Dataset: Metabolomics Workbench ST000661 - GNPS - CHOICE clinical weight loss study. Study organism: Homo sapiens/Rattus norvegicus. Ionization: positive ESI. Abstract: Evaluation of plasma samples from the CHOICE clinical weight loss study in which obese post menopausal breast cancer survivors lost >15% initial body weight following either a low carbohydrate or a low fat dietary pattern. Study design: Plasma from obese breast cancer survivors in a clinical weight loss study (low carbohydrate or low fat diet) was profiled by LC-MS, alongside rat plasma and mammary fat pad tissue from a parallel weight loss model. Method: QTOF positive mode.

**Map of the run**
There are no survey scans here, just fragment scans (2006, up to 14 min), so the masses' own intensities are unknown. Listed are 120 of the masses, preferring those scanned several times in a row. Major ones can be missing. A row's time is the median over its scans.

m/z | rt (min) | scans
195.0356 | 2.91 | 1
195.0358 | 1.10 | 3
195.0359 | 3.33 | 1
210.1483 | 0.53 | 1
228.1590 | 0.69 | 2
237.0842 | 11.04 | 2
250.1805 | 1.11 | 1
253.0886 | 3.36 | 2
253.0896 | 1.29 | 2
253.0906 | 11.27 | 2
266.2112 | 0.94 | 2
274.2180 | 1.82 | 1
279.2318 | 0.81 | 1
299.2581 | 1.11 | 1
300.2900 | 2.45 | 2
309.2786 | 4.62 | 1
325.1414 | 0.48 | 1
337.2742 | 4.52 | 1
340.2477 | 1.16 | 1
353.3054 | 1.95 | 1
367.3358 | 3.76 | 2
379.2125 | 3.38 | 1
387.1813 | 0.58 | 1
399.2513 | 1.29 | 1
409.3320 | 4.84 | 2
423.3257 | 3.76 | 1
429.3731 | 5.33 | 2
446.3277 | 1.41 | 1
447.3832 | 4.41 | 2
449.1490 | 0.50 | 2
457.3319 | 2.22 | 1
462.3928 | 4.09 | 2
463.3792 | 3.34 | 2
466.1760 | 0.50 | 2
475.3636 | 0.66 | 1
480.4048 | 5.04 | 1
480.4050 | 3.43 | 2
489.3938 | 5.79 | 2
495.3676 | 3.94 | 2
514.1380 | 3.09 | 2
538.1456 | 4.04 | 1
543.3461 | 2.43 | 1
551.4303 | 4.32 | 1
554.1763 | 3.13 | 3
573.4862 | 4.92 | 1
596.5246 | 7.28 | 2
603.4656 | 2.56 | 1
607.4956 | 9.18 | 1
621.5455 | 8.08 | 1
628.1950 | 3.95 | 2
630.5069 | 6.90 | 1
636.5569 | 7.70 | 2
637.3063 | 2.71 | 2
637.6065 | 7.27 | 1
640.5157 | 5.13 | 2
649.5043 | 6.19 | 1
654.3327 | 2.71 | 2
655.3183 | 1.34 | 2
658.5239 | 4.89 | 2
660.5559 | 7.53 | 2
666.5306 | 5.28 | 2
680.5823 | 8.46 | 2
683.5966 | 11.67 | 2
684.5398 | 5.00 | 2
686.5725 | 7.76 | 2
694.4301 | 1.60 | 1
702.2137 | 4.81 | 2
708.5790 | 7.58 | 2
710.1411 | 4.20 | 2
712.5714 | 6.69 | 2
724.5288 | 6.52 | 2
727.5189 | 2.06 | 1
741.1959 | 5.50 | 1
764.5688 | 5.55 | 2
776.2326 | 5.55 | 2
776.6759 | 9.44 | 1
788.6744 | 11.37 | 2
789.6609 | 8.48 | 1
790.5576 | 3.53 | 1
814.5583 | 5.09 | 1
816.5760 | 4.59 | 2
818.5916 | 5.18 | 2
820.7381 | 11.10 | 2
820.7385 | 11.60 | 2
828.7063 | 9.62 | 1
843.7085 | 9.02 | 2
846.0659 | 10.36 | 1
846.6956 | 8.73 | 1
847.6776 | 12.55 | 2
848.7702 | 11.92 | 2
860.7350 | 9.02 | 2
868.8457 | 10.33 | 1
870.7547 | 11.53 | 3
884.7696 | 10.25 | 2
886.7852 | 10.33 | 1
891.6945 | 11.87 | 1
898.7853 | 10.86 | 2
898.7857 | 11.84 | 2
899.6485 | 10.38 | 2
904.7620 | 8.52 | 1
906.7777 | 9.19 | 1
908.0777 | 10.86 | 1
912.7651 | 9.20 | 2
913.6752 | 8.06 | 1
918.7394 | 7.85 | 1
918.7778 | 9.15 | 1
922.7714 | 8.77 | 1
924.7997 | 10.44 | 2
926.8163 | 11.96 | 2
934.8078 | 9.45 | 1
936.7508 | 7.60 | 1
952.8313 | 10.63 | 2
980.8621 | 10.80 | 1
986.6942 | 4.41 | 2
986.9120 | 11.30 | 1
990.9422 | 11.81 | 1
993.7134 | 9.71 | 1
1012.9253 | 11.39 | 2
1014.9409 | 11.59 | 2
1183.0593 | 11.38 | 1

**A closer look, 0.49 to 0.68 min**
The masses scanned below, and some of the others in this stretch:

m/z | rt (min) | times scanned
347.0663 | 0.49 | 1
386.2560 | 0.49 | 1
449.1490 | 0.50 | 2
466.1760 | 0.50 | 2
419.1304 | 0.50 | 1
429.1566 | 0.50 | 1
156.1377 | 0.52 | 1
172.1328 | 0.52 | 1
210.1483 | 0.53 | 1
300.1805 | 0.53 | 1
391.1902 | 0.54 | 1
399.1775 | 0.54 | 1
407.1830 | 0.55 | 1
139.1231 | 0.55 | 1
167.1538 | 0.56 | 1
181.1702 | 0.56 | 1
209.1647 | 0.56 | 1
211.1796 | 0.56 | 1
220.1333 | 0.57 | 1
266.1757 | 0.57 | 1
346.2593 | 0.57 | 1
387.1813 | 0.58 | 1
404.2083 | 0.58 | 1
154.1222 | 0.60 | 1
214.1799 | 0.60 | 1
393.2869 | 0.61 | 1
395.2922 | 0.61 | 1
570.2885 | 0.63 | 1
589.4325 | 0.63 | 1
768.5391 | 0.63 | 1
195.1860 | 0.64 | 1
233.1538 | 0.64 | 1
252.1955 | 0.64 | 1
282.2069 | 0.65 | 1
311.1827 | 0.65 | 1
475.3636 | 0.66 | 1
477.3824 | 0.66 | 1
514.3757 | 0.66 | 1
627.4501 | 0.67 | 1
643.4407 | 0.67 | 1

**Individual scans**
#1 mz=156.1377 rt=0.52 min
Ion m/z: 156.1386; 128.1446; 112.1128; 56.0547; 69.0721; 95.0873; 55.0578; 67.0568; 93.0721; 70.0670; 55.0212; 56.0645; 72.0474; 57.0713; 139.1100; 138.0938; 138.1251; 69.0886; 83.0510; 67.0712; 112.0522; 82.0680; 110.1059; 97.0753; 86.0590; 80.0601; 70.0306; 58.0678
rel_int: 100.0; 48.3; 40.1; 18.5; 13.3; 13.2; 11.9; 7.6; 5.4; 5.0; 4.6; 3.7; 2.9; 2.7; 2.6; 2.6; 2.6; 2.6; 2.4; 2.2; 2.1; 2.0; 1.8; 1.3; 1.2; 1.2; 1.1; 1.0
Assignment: Ion formula C9H18NO+; adduct and structure open. This scan alone may not settle the call. Confidence 0.97.

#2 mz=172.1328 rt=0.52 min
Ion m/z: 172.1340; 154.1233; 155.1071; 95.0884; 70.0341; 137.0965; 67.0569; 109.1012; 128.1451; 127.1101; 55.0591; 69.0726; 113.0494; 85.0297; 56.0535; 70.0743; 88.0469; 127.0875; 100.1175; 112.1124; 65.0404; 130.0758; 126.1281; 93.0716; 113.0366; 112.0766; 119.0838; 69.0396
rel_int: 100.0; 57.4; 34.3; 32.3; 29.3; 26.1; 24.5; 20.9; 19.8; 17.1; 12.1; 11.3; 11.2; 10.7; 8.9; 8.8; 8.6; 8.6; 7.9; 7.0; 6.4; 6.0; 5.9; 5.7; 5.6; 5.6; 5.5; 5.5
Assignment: Tentatively gabapentin, NCC1(CC(=O)O)CCCCC1 (C9H17NO2, [M+H]+).

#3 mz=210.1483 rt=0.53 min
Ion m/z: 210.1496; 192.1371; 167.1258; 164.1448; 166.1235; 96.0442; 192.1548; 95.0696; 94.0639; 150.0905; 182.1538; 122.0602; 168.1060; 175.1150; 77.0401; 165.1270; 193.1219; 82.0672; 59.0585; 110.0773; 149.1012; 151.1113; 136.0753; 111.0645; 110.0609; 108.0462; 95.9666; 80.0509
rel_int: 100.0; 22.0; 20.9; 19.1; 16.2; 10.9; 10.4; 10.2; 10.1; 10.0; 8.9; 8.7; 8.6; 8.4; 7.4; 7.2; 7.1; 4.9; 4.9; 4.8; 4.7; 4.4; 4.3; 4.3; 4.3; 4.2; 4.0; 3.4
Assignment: Ion formula C12H20NO2+; adduct and structure open.

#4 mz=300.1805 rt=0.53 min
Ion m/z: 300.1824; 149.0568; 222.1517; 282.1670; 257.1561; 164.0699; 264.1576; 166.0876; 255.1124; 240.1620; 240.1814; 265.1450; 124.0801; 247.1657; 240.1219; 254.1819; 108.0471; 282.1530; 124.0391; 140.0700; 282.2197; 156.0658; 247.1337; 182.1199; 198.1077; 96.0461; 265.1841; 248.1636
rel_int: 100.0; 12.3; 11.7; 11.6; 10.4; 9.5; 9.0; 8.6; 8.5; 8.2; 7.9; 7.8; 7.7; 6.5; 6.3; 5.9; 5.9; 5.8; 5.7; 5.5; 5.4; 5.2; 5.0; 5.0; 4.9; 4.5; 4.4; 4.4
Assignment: Assigned ions: 265.1450 C15H21O4+, 166.0876 C9H12NO2+, 156.0658 C7H10NO3+, 124.0391 C6H6NO2+. Best ion formula, uncertain: C15H26NO5+.

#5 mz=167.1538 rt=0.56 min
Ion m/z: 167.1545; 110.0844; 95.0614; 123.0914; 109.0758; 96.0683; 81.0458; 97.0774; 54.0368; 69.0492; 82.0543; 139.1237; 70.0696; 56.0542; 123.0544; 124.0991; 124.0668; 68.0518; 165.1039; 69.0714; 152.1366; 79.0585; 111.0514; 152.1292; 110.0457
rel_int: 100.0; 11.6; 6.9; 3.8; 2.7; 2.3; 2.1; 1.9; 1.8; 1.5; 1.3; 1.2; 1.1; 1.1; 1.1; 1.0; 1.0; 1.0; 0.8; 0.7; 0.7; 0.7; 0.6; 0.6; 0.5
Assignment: Fragment formulas: 123.0914 C7H11N2+, 109.0758 C6H9N2+, 95.0614 C5H7N2+, 81.0458 C4H5N2+. Ion formula C10H19N2+; adduct and structure open. Confidence 0.99.

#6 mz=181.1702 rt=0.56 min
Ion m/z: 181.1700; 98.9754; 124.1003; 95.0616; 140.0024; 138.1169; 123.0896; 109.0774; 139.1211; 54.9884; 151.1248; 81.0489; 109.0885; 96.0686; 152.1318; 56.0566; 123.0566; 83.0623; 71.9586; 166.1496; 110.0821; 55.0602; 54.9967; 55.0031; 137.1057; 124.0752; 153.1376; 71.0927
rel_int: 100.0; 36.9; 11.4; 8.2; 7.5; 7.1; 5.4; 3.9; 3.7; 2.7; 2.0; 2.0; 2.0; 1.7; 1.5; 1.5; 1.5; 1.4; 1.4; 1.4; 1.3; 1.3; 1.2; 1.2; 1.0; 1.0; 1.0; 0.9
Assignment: Best ion formula, uncertain: C11H21N2+. The call may need more than this one scan.

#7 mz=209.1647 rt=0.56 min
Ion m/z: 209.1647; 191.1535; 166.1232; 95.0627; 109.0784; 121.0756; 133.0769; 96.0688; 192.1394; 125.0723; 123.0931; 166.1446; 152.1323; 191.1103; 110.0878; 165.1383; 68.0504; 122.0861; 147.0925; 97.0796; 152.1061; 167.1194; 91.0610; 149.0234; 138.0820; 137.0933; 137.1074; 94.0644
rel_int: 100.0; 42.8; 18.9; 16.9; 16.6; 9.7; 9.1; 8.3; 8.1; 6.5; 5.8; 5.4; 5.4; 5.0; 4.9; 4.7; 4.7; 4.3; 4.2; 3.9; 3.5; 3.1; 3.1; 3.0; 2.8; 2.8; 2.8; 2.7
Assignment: Assigned ions: 192.1394 C12H18NO+, 166.1232 C10H16NO+, 165.1383 C10H17N2+, 147.0925 C9H11N2+, 121.0756 C7H9N2+, 68.0504 C4H6N+. C12H21N2O+; most likely C12H20N2O as [M+H]+. No structure assigned.

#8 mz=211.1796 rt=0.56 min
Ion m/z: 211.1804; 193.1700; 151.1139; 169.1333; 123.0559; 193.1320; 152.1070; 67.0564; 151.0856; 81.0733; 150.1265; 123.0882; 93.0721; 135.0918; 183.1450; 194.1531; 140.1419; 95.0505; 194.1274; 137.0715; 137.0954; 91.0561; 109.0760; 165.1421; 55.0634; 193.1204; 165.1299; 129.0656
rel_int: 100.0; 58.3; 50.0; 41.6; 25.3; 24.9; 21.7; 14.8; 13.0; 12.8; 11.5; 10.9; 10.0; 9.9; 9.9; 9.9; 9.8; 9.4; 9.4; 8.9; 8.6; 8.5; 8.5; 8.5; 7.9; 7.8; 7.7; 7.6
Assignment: Ion formula C12H23N2O+; adduct and structure open. This scan alone may not settle the call.

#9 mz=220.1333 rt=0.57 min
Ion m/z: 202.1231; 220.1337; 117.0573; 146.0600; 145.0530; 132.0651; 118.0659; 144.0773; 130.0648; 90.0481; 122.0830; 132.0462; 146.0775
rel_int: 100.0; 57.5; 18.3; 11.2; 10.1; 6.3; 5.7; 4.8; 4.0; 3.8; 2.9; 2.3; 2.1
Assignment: C13H18NO2+; most likely C13H17NO2 as [M+H]+. No structure assigned. Confidence 0.81.

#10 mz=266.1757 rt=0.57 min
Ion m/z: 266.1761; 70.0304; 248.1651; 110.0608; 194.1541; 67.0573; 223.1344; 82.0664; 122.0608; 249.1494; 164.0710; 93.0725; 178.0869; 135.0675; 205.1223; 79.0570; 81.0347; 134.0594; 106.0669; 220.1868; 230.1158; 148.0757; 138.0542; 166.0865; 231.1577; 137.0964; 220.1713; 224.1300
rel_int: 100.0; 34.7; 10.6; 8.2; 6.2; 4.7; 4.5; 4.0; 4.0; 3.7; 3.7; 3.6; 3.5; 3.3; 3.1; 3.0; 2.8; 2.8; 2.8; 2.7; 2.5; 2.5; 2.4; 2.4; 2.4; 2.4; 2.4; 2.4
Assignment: Ion formula C15H24NO3+; adduct and structure open.

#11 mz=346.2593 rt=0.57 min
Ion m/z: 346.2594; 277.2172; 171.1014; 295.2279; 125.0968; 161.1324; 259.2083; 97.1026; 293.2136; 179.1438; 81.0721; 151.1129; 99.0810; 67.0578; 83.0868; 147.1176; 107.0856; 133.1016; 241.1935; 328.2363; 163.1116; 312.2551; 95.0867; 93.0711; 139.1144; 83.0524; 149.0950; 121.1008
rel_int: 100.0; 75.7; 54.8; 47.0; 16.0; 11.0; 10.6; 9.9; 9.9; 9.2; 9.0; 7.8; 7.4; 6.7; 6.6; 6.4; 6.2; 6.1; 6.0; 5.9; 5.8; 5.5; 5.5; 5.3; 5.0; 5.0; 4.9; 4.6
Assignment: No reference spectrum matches. Formula candidates: C18H36NO5+ 0.87. By mass alone: 133.1016 C10H13+, 125.0968 C8H13O+, 107.0856 C8H11+, 99.0810 C6H11O+, 95.0867 C7H11+.

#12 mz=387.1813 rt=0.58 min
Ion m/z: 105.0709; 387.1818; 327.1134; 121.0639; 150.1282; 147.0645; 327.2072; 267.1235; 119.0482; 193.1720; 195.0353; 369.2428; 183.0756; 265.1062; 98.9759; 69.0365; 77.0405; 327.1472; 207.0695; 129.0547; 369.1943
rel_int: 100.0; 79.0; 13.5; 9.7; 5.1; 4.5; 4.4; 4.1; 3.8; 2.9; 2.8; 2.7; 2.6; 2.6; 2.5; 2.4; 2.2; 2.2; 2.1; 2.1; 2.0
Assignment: Fragments: 327.1134 C21H15N2O2+, 267.1235 C15H15N4O+, 150.1282 C10H16N+, 105.0709 C8H9+. Best ion formula, uncertain: C23H23N4O2+. Confidence 0.56.

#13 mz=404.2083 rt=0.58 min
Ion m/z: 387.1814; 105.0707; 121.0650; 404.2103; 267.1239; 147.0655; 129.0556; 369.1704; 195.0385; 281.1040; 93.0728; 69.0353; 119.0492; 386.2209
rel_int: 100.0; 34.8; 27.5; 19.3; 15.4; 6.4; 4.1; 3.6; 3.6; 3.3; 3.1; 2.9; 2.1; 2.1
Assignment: C22H30NO6+; most likely C22H26O6 as [M+NH4]+. No structure assigned. Confidence 0.99.
Structure candidates for C22H26O6 [M+NH4]+, most likely first: 47% Cc1ccc(C2OC3COC(c4ccc(C)cc4)OC3C(C(O)CO)O2)cc1; 6% Cc1cccc(C2OC3COC(c4cccc(C)c4)OC3C(C(O)CO)O2)c1; 5% Cc1ccccc1C1OC2COC(c3ccccc3C)OC2C(C(O)CO)O1; 4% Cc1ccc(C2OCC(C3OC(c4ccc(C)cc4)OC3C(O)CO)O2)cc1; 38% not listed

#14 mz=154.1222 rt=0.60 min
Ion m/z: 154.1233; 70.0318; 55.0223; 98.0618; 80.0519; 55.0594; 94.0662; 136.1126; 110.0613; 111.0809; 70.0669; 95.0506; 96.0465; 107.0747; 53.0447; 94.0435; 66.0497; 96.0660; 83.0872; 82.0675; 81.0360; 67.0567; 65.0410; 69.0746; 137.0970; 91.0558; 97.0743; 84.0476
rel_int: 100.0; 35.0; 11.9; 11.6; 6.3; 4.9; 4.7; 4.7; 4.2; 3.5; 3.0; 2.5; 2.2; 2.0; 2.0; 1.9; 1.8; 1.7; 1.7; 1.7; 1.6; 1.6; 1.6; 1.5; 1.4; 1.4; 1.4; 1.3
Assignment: Elutes with scan 2, and the two masses fit one molecule, C9H17NO2, as [M+H]+ there and [M+H-H2O]+ here. That would make the ion C9H16NO+.

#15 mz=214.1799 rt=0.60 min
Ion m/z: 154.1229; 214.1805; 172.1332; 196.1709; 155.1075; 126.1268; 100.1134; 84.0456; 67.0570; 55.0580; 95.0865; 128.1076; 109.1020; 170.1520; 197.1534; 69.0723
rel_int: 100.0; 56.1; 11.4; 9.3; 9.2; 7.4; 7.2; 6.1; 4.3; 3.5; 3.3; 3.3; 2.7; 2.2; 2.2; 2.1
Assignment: Ion formula C12H24NO2+; adduct and structure open. Confidence 0.93.

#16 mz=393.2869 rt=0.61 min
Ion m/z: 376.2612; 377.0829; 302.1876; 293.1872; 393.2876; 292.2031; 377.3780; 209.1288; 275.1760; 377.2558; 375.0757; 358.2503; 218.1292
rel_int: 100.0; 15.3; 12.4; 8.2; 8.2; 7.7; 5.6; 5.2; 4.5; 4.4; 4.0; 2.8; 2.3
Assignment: Ion formula C21H37N4O3+; adduct and structure open. Confidence 0.97.

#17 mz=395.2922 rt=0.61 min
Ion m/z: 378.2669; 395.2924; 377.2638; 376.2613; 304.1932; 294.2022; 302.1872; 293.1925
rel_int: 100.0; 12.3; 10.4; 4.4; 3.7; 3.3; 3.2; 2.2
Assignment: Best ion formula, uncertain: C21H37N4O3+. The selected precursor is its M+2 isotope peak.

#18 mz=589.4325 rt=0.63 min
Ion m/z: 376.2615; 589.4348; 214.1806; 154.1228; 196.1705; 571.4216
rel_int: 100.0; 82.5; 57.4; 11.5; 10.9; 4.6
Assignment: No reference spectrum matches. Formula candidates: C33H57N4O5+ 0.33.

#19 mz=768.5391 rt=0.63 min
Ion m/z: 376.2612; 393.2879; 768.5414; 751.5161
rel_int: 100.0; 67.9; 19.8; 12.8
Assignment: Best ion formula, uncertain: C42H70N7O6+. This ion alone may not settle the call. Confidence 0.67.

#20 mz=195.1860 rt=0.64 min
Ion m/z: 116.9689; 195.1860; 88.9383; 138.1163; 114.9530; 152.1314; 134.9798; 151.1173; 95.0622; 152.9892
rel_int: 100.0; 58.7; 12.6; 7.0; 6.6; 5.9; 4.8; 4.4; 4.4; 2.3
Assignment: Best ion formula, uncertain: C12H23N2+. The call may need more than this one scan. Much of the strong signal is not assigned to this ion.

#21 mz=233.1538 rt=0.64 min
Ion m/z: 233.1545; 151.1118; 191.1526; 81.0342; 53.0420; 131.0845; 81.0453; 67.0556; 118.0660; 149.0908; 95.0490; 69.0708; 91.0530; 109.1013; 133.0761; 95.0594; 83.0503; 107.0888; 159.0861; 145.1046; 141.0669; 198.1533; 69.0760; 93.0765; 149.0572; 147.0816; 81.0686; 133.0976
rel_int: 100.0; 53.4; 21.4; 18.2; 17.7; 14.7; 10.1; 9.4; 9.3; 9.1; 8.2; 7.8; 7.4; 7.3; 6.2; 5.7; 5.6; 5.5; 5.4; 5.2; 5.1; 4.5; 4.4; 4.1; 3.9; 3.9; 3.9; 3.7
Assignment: Ion formula C15H21O2+; adduct and structure open.

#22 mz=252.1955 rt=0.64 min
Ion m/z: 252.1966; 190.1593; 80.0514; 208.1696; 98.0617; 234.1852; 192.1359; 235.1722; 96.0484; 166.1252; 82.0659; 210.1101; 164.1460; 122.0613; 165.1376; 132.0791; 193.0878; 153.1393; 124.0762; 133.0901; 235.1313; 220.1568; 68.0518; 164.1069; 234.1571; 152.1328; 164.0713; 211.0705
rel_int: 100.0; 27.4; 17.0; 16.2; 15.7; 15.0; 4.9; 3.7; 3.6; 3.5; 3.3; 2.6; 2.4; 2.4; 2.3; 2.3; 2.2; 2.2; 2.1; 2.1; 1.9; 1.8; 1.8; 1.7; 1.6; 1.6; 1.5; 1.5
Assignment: Assigned product ions: 208.1696 C13H22NO+, 190.1593 C13H20N+. Ion formula C15H26NO2+; adduct and structure open. Confidence 0.99.

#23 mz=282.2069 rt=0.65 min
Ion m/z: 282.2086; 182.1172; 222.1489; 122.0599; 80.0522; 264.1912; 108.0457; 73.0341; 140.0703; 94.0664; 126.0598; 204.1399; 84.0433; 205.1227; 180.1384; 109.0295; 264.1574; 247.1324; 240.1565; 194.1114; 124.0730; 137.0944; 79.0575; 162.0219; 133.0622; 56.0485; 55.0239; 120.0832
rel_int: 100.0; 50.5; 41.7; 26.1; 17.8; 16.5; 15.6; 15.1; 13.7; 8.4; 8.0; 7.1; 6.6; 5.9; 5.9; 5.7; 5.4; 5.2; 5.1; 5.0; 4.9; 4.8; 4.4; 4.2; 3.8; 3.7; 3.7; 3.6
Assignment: Assigned ions: 222.1489 C13H20NO2+, 182.1172 C10H16NO2+. Best ion formula, uncertain: C16H28NO3+. Confidence 0.80.
Structure candidates for C16H27NO3 [M+H]+, most likely first: 10% 1-(2,5-diethoxyphenyl)-2-(propan-2-ylamino)propan-1-ol, CCOc1ccc(OCC)c(C(O)C(C)NC(C)C)c1; 8% CC(=NC(CO)CC(C)C)C1=C(O)CC(C)(C)CC1=O; 5% CC(C)(O)C(C)(C)N1C(=O)CC2(CCCCCC2)C1=O; 77% not listed

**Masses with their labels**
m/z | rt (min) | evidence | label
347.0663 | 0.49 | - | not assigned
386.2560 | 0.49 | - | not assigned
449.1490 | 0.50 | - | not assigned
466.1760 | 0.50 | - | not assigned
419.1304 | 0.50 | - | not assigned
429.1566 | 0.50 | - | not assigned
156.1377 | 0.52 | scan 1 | probably C9H18NO+
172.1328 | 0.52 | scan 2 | tentatively gabapentin, C9H17NO2 [M+H]+
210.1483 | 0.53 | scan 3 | probably C12H20NO2+
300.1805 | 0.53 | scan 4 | tentatively C15H26NO5+
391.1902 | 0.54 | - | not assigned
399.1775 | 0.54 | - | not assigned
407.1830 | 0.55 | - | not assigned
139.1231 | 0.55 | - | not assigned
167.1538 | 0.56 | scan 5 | C10H19N2+
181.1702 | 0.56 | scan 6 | tentatively C11H21N2+
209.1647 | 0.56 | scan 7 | probably C12H20N2O [M+H]+
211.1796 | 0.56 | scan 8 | probably C12H23N2O+
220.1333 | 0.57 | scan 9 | probably C13H17NO2 [M+H]+
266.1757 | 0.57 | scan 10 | probably C15H24NO3+
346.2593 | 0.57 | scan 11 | not assigned
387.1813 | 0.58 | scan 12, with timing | tentatively C23H23N4O2+, though it may just be [M+H]+ of the molecule that gives 404.2083 (C22H26O6)
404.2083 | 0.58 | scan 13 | probably C22H26O6 [M+NH4]+
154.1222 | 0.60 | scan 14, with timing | probably [M+H-H2O]+ of the molecule that gives 172.1328 (tentatively gabapentin)
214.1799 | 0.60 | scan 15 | C12H24NO2+
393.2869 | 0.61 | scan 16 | C21H37N4O3+
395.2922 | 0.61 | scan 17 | perhaps an isotope peak of C21H37N4O3+
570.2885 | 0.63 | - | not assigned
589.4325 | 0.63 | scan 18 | not assigned
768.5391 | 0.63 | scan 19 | tentatively C42H70N7O6+
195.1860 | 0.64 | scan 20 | tentatively C12H23N2+ (the spectrum may be mixed)
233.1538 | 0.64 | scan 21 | probably C15H21O2+
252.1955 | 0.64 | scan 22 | C15H26NO2+
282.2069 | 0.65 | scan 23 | tentatively C16H28NO3+
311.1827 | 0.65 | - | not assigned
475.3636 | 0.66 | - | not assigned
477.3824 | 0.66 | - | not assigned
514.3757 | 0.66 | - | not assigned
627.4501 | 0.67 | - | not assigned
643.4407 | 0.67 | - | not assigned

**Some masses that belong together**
- At 0.52 min, 2 masses probably come from one molecule, tentatively gabapentin (C9H17NO2): 172.1328 [M+H]+ and 154.1222 [M+H-H2O]+.